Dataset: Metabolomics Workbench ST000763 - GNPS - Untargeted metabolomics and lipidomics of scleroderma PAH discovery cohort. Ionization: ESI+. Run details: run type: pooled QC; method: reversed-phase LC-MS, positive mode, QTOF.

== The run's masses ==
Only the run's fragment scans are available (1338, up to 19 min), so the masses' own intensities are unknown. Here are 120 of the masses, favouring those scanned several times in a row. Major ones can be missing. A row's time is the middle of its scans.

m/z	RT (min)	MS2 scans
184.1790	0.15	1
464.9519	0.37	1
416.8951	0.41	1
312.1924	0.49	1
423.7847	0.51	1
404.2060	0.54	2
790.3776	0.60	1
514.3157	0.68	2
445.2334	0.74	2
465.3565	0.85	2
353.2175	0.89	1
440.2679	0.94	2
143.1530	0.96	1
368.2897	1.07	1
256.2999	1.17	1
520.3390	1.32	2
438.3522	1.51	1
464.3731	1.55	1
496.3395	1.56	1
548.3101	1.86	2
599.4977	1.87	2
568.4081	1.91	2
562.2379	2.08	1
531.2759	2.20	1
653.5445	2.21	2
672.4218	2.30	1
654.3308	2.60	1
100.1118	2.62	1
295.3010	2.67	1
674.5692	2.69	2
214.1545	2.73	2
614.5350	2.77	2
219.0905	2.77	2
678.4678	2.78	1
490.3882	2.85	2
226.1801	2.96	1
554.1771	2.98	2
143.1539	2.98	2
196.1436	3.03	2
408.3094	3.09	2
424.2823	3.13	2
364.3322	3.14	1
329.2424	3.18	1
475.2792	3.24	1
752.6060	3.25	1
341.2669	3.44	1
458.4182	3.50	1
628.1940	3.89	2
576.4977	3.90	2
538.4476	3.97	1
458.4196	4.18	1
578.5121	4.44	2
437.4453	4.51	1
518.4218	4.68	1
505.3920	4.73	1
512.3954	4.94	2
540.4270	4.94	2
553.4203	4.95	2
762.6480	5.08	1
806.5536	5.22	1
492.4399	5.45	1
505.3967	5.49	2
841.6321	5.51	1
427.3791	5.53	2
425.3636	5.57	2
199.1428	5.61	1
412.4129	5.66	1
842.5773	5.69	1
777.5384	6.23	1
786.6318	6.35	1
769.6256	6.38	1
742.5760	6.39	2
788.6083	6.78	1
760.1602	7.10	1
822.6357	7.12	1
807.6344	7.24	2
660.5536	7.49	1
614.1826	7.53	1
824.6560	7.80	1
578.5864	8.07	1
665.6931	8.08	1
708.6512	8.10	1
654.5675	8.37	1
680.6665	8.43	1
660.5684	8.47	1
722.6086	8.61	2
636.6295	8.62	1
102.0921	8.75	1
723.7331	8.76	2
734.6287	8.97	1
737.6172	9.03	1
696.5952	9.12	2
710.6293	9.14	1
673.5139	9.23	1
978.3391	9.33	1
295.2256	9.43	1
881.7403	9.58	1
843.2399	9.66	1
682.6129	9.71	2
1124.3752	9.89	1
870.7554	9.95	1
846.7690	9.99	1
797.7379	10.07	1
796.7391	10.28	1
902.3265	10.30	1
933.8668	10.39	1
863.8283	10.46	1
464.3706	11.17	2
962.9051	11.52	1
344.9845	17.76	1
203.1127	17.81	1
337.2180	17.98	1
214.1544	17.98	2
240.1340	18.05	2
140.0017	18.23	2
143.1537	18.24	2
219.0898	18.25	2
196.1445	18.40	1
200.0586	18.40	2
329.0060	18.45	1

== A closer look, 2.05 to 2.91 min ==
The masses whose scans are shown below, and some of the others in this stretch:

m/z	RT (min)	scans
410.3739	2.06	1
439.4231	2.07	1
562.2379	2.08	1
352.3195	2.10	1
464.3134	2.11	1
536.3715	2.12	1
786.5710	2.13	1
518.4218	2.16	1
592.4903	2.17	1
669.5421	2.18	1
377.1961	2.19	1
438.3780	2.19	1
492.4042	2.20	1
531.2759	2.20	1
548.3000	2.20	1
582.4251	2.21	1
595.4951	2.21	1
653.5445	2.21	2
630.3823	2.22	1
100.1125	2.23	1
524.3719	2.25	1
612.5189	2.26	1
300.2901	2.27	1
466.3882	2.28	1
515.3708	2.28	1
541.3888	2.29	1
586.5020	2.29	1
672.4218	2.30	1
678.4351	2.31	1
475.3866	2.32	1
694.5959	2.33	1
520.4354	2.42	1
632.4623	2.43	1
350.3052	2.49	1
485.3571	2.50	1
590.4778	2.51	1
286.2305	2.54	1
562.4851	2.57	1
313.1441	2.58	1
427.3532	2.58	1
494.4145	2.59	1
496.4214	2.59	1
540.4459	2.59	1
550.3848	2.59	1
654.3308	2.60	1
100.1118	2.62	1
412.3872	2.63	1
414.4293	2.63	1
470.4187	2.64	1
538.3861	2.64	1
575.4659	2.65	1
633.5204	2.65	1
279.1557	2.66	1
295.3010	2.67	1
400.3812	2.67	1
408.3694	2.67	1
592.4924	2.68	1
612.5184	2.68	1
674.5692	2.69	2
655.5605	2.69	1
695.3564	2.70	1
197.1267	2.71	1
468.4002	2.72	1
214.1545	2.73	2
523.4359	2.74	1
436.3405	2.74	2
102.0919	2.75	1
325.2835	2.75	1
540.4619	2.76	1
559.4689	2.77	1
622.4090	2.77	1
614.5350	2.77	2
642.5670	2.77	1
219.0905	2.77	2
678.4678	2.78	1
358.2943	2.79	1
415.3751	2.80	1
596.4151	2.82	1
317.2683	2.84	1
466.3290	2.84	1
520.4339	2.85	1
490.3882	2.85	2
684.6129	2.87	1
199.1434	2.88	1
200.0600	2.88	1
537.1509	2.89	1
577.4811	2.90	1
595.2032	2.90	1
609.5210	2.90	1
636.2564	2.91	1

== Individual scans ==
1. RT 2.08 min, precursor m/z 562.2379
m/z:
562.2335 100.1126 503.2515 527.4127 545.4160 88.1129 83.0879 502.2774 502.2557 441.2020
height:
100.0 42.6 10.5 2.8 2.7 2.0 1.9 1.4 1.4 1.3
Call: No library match. Candidate ion formulas, none certain: C25H41NO11P+ 0.14. By mass alone: 100.1126 C6H14N+.

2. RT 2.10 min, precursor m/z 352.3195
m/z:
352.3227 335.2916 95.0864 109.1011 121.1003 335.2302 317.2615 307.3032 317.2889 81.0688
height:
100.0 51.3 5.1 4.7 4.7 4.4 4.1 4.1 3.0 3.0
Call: Composition C22H42NO2+; not identified further. This scan alone may not settle the call.

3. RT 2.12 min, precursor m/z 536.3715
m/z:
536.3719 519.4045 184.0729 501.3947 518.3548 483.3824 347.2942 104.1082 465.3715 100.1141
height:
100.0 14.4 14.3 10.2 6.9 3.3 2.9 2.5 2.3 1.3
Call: Fragments are those of a lysophosphatidylcholine. Mass fits LPC 19:1, C27H54NO7P, as [M+H]+. The chain is known only by its carbons and double bonds.
Peaks: m/z 184.0729 C5H15NO4P+ | m/z 465.3715 C25H54O5P+ loss of C2HNO2 | m/z 536.3719 C27H55NO7P+ precursor

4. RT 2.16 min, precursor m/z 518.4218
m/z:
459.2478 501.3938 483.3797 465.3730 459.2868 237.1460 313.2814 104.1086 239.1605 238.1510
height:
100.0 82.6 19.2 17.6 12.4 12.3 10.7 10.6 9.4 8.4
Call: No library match. No formula scored well. Precursor loses NH3 to 501.3938.

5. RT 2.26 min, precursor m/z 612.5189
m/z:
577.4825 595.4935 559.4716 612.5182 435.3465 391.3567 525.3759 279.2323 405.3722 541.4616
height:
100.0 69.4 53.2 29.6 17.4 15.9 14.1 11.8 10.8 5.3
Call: Ion C36H70NO6+, likely [M+NH4]+ of C36H66O6; structure open.
Peaks: m/z 279.2323 C18H31O2+ | m/z 391.3567 C26H47O2+ | m/z 405.3722 C27H49O2+ | m/z 541.4616 C36H61O3+ | m/z 559.4716 C36H63O4+ loss of 2 H2O + NH3 | m/z 577.4825 C36H65O5+ loss of H2O + NH3 | m/z 595.4935 C36H67O6+ loss of NH3 | m/z 612.5182 C36H70NO6+ precursor

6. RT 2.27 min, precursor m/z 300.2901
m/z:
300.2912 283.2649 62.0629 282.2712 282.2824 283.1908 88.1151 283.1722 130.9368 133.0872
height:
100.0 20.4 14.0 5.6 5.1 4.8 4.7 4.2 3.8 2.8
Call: Composition C18H38NO2+; not identified further.

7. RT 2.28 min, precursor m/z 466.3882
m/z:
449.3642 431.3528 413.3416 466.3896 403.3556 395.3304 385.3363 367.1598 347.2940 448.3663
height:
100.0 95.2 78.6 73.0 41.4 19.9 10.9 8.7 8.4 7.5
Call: Composition C28H52NO4+; not identified further.
Peaks: m/z 347.2940 C23H39O2+ | m/z 385.3363 C26H43NO+• | m/z 395.3304 C28H43O+ | m/z 403.3556 C27H47O2+ loss of CH5NO2 | m/z 413.3416 C28H45O2+ loss of 2 H2O + NH3 | m/z 431.3528 C28H47O3+ loss of H2O + NH3 | m/z 449.3642 C28H49O4+ loss of NH3 | m/z 466.3896 C28H52NO4+ precursor

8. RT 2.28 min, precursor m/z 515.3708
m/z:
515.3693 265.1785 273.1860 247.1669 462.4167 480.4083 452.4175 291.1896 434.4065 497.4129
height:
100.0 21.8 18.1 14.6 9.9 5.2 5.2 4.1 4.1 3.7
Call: Best ion formula, uncertain: C30H52NaO5+. This scan alone may not settle the call.
Peaks: m/z 247.1669 C14H24NaO2+ | m/z 265.1785 C14H26NaO3+ | m/z 273.1860 C18H25O2+ | m/z 515.3693 C30H52NaO5+ precursor

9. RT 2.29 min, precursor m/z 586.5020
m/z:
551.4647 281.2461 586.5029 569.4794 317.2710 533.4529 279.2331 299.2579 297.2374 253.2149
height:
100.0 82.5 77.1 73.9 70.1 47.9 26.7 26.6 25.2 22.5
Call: Composition C34H68NO6+; not identified further.
Peaks: m/z 279.2331 C18H31O2+ | m/z 281.2461 C18H33O2+ | m/z 299.2579 C18H35O3+ | m/z 317.2710 C21H35NO+• | m/z 551.4647 C34H63O5+ loss of H2O + NH3 | m/z 569.4794 C34H65O6+ loss of NH3 | m/z 586.5029 C34H68NO6+ precursor

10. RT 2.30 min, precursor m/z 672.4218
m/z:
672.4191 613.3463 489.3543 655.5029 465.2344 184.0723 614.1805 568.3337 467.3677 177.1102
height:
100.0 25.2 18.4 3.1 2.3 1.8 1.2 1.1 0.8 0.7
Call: Best ion formula, uncertain: C33H64NNaO9P+.
Peaks: m/z 489.3543 C28H50NaO5+ | m/z 613.3463 C30H55NaO9P+ loss of C3H9N | m/z 672.4191 C33H64NNaO9P+ precursor

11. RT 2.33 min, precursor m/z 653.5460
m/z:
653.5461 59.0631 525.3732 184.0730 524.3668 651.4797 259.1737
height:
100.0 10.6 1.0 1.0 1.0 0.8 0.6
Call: Best ion formula, uncertain: C38H73N2O6+. This ion alone may not settle the call.

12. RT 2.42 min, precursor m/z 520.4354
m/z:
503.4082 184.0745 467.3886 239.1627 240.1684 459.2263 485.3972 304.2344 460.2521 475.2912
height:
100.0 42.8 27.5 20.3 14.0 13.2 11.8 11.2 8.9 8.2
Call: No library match. No formula scored well. Precursor loses NH3 to 503.4082, H2O + NH3 to 485.3972.

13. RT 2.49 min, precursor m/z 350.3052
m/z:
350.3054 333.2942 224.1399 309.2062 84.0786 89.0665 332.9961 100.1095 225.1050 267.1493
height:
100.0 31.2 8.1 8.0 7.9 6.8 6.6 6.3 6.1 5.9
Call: Best ion formula, uncertain: C22H40NO2+.

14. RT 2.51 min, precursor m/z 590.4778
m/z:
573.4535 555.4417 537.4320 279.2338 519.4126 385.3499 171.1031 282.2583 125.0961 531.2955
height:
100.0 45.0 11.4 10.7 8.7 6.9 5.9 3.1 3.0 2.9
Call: Best ion formula, uncertain: C36H64NO5+.
Peaks: m/z 279.2338 C18H31O2+ | m/z 537.4320 C36H57O3+ loss of 2 H2O + NH3 | m/z 555.4417 C36H59O4+ loss of H2O + NH3 | m/z 573.4535 C36H61O5+ loss of NH3

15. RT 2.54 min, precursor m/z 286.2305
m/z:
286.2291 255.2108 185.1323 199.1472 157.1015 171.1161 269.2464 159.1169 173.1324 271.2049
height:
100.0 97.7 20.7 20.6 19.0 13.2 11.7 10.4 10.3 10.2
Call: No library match. No formula scored well.

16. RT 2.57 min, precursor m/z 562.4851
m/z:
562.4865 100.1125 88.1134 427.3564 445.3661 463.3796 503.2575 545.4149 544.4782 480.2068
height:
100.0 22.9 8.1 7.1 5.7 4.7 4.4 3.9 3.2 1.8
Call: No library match. No formula scored well. By mass alone: 100.1125 C6H14N+.

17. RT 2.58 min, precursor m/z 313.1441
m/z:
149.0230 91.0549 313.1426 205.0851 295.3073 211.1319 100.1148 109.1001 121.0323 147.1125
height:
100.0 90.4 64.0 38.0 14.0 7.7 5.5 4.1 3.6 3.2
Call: [M+H]+ of C19H20O4; probably Benzyl butyl phthalate, CCCCOC(=O)c1ccccc1C(=O)OCc1ccccc1 or a near isomer.
Peaks: m/z 91.0549 C7H7+ | m/z 149.0230 C8H5O3+ | m/z 205.0851 C12H13O3+ | m/z 313.1426 C19H21O4+ precursor
Structure candidates for C19H20O4 [M+H]+, most likely first: Benzyl butyl phthalate, CCCCOC(=O)c1ccccc1C(=O)OCc1ccccc1: 0.44 | not listed: 0.56

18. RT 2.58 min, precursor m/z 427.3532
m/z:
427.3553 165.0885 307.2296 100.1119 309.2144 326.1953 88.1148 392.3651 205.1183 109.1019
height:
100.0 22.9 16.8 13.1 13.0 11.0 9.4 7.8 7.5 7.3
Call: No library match. No formula scored well. By mass alone: 109.1019 C8H13+, 100.1119 C6H14N+.

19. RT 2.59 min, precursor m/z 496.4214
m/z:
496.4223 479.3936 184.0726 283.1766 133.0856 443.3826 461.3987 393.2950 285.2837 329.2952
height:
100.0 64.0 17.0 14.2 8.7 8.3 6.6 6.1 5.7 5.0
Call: Ion C26H58NO7+, likely [M+NH4]+ of C26H54O7; structure open. This scan alone may not settle the call.
Peaks: m/z 283.1766 C12H27O7+ | m/z 479.3936 C26H55O7+ loss of NH3 | m/z 496.4223 C26H58NO7+ precursor

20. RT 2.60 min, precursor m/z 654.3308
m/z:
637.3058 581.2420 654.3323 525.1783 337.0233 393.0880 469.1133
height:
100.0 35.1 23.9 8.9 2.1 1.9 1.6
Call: Tentatively CC(C)(C)c1ccc(OP2(=O)OCC3(CO2)COP(=O)(Oc2ccc(C(C)(C)C)cc2C(C)(C)C)OC3)c(C(C)(C)C)c1 (C33H50O8P2, [M+NH4]+).
Peaks: m/z 525.1783 C25H35O8P2+ | m/z 581.2420 C29H43O8P2+ loss of C4H11N | m/z 637.3058 C33H51O8P2+ loss of NH3 | m/z 654.3323 C33H54NO8P2+ precursor
Structure candidates for C33H50O8P2 [M+NH4]+, most likely first: CC(C)(C)c1ccc(OP2(=O)OCC3(CO2)COP(=O)(Oc2ccc(C(C)(C)C)cc2C(C)(C)C)OC3)c(C(C)(C)C)c1: 0.63 | not listed: 0.37

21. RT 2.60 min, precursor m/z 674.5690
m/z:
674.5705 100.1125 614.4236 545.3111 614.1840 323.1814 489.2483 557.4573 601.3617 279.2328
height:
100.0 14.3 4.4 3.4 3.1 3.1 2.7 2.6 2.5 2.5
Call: Best ion formula, uncertain: C42H76NO5+. This scan alone may not settle the call.

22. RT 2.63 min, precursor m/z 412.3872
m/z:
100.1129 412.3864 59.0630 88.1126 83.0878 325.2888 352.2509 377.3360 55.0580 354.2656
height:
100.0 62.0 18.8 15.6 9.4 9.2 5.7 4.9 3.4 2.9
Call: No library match. No formula scored well. By mass alone: 100.1129 C6H14N+, 88.1126 C5H14N+.

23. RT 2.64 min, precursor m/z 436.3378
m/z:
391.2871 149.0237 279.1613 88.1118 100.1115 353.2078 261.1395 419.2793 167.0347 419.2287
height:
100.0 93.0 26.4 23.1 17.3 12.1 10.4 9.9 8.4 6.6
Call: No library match. No formula scored well. By mass alone: 100.1115 C6H14N+, 88.1118 C5H14N+.

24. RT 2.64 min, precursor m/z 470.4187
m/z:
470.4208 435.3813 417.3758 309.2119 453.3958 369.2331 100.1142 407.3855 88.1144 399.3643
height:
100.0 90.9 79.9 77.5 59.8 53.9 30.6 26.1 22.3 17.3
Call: Composition C28H56NO4+; not identified further. This scan alone may not settle the call.

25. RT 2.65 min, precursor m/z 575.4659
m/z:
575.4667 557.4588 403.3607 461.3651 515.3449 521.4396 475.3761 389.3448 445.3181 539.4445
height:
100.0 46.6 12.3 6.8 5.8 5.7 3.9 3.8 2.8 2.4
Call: Best ion formula, uncertain: C36H63O5+. This scan alone may not settle the call.
Peaks: m/z 461.3651 C29H49O4+ | m/z 475.3761 C30H51O4+ | m/z 539.4445 C36H59O3+ loss of 2 H2O | m/z 557.4588 C36H61O4+ loss of H2O | m/z 575.4667 C36H63O5+ precursor

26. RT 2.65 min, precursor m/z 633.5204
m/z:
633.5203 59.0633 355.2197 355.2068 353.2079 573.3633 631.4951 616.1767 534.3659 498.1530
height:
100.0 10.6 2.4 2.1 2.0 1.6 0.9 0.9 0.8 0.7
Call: Composition C38H69N2O5+; not identified further. This ion alone may not settle the call.

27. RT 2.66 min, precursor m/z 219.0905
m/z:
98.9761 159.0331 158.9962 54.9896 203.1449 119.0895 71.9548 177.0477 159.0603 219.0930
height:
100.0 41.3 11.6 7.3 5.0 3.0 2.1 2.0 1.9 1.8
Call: Reads as metal adduct ion.

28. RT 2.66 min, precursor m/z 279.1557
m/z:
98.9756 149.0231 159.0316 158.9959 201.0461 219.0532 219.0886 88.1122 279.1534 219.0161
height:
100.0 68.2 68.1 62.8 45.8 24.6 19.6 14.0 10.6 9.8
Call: Probably not a sample metabolite as such: calcium adduct ion, CaC10H27N2O4+.

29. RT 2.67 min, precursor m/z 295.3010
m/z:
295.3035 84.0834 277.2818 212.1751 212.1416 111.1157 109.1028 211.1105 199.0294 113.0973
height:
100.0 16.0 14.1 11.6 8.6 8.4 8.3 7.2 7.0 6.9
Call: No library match. No formula scored well.

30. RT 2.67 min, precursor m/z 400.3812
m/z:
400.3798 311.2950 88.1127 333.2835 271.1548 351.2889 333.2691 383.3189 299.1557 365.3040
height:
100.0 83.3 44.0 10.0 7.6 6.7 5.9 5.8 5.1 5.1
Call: Best ion formula, uncertain: C24H50NO3+. This scan alone may not settle the call.
Peaks: m/z 88.1127 C5H14N+ | m/z 311.2950 C20H39O2+ loss of C4H11NO | m/z 400.3798 C24H50NO3+ precursor

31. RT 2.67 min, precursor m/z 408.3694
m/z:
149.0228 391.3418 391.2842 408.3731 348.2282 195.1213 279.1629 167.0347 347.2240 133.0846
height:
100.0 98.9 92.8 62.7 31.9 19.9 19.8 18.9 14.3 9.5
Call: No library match. No formula scored well. Precursor loses NH3 to 391.3418.

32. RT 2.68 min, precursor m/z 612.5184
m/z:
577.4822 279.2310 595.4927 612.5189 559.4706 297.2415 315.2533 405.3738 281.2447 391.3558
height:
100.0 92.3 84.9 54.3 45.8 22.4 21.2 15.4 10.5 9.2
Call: Ion C36H70NO6+, likely [M+NH4]+ of C36H66O6; structure open.
Peaks: m/z 279.2310 C18H31O2+ | m/z 297.2415 C18H33O3+ | m/z 315.2533 C18H35O4+ | m/z 391.3558 C26H47O2+ | m/z 405.3738 C27H49O2+ | m/z 559.4706 C36H63O4+ loss of 2 H2O + NH3 | m/z 577.4822 C36H65O5+ loss of H2O + NH3 | m/z 595.4927 C36H67O6+ loss of NH3 | m/z 612.5189 C36H70NO6+ precursor

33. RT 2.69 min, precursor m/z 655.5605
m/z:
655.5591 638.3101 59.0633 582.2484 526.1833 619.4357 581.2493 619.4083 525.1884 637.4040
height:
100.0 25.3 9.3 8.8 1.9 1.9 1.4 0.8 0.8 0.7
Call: Composition C38H75N2O6+; not identified further. This ion alone may not settle the call.

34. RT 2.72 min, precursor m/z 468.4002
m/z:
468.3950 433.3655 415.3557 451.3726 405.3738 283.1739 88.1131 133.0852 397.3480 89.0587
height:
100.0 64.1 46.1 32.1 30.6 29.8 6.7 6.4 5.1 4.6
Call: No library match. No formula scored well. Precursor loses NH3 to 451.3726, H2O + NH3 to 433.3655. By mass alone: 88.1131 C5H14N+.

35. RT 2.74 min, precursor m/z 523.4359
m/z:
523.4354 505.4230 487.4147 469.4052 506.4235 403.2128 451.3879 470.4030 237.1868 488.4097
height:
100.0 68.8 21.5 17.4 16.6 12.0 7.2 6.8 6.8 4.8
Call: Best ion formula, uncertain: C32H59O5+. This ion alone may not settle the call.
Peaks: m/z 469.4052 C32H53O2+ loss of 3 H2O | m/z 487.4147 C32H55O3+ loss of 2 H2O | m/z 505.4230 C32H57O4+ loss of H2O | m/z 523.4354 C32H59O5+ precursor

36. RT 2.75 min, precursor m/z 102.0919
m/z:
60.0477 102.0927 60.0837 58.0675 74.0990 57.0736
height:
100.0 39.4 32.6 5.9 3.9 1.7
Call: Best ion formula, uncertain: C5H12NO+.

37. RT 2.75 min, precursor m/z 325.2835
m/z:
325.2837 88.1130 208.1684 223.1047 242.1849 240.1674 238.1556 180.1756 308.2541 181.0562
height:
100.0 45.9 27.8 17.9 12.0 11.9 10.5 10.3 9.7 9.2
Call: Best ion formula, uncertain: C19H37N2O2+. This scan alone may not settle the call.

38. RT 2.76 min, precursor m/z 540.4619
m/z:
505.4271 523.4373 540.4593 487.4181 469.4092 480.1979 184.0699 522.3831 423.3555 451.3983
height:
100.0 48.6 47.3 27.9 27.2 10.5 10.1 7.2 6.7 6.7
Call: Best ion formula, uncertain: C32H62NO5+. This scan alone may not settle the call.
Peaks: m/z 505.4271 C32H57O4+ loss of H2O + NH3 | m/z 523.4373 C32H59O5+ loss of NH3 | m/z 540.4593 C32H62NO5+ precursor

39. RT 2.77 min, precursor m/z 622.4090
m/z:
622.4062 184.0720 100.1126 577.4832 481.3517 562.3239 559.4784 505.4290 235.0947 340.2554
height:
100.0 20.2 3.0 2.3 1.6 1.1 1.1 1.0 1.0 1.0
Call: Best ion formula, uncertain: C31H61NO9P+. This scan alone may not settle the call.

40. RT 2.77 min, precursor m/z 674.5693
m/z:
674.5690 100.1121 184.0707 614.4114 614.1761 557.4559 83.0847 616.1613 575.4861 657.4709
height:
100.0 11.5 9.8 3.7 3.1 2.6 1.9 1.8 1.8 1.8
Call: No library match. No formula scored well. By mass alone: 100.1121 C6H14N+, 83.0847 C6H11+.

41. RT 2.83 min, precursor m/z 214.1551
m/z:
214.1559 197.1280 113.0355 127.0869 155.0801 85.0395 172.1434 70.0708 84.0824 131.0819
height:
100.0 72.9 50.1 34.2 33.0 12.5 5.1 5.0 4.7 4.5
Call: Best ion formula, uncertain: C10H20N3O2+.
Peaks: m/z 85.0395 C3H5N2O+ | m/z 113.0355 C4H5N2O2+ | m/z 127.0869 C6H11N2O+ loss of C4H9NO | m/z 131.0819 C5H11N2O2+ loss of C5H9N | m/z 197.1280 C10H17N2O2+ loss of NH3 | m/z 214.1559 C10H20N3O2+ precursor

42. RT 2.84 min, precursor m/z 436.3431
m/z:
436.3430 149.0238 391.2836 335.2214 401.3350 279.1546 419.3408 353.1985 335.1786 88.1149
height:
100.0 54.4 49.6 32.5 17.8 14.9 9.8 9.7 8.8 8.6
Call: Best ion formula, uncertain: C26H46NO4+.
Peaks: m/z 149.0238 C8H5O3+ | m/z 335.2214 C20H31O4+ | m/z 391.2836 C24H39O4+ loss of C2H7N | m/z 419.3408 C26H45NO3+• | m/z 436.3430 C26H46NO4+ precursor

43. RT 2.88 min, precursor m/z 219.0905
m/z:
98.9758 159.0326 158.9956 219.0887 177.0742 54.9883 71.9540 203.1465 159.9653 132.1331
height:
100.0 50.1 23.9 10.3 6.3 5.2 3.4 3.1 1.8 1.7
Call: Reads as metal adduct ion.

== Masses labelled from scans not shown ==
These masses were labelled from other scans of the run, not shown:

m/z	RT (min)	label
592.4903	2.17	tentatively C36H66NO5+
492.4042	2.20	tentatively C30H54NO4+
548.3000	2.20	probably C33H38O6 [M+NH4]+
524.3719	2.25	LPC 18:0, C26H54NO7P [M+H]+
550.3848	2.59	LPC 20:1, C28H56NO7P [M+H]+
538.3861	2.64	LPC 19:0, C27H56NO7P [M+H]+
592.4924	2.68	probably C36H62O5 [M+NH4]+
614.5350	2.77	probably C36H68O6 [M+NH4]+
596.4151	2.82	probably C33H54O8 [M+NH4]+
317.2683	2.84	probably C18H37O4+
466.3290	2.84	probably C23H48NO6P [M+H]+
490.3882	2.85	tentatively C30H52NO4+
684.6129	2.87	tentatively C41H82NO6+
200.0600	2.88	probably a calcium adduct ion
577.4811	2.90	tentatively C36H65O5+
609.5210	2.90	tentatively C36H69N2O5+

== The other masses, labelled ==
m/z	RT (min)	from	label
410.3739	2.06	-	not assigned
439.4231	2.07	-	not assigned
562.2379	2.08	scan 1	not assigned
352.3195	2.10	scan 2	probably C22H42NO2+
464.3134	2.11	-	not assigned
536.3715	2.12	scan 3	LPC 19:1, C27H54NO7P [M+H]+
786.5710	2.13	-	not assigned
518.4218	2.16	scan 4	not assigned
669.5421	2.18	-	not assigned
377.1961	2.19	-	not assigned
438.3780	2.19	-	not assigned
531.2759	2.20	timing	probably [M+H]+ of the molecule that gives 548.3000 (C33H38O6)
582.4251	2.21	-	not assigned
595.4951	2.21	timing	probably [M+H]+ of the molecule that gives 612.5189 (C36H66O6)
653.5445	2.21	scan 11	tentatively C38H73N2O6+
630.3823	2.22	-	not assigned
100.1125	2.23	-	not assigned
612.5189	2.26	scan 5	probably C36H66O6 [M+NH4]+
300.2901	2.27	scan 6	probably C18H38NO2+
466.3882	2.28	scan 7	C28H52NO4+
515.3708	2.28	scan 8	tentatively C30H52NaO5+
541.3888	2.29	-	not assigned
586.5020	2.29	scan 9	C34H68NO6+
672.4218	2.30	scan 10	tentatively C33H64NNaO9P+
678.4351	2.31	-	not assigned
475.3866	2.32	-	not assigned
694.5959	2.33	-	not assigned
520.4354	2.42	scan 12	not assigned
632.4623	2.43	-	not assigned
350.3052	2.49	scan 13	tentatively C22H40NO2+
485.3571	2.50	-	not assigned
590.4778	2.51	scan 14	tentatively C36H64NO5+
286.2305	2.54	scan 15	not assigned
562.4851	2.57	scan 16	not assigned
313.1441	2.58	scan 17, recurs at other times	likely Benzyl butyl phthalate or an isomer, C19H20O4 [M+H]+, usually a lab contaminant (perhaps background, or a peak's tail)
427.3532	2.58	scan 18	not assigned
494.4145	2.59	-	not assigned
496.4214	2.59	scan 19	probably C26H54O7 [M+NH4]+
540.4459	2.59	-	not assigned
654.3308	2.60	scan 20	tentatively CC(C)(C)c1ccc(OP2(=O)OCC3(CO2)COP(=O)(Oc2ccc(C(C)(C)C)cc2C(C)(C)C)OC3)c(C(C)(C)C)c1, C33H50O8P2 [M+NH4]+, usually a lab contaminant
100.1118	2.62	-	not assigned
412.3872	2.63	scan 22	not assigned
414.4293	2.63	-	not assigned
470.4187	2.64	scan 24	probably C28H56NO4+
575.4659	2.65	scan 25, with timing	probably [M+H]+ of the molecule that gives 592.4924 (C36H62O5)
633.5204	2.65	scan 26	probably C38H69N2O5+
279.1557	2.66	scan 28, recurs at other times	probably a calcium adduct ion (perhaps background, or a peak's tail)
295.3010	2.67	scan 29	not assigned
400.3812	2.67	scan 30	tentatively C24H50NO3+
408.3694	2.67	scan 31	not assigned
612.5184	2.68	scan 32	probably C36H66O6 [M+NH4]+
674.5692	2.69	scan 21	tentatively C42H76NO5+
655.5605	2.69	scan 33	probably C38H75N2O6+
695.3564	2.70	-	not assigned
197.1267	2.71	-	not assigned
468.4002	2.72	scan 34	not assigned
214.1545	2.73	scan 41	tentatively C10H20N3O2+
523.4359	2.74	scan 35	tentatively C32H59O5+
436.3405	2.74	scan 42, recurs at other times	tentatively C26H46NO4+ (perhaps background, or a peak's tail)
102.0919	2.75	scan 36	tentatively C5H12NO+
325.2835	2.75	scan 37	tentatively C19H37N2O2+
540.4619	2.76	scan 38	tentatively C32H62NO5+
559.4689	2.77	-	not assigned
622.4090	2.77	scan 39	tentatively C31H61NO9P+
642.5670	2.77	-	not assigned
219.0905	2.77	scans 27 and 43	probably a metal adduct ion
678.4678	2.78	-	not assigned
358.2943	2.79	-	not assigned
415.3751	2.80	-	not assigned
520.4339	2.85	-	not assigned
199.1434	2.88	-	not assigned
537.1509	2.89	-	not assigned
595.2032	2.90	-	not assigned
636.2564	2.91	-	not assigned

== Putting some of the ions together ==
- At 2.20 min, 2 masses probably come from one molecule, C33H38O6: 548.3000 [M+NH4]+ and 531.2759 [M+H]+.
- At 2.26 min, 2 masses probably come from one molecule, C36H66O6: 612.5189 [M+NH4]+ and 595.4951 [M+H]+.
- At 2.68 min, 2 masses probably come from one molecule, C36H62O5: 592.4924 [M+NH4]+ and 575.4659 [M+H]+.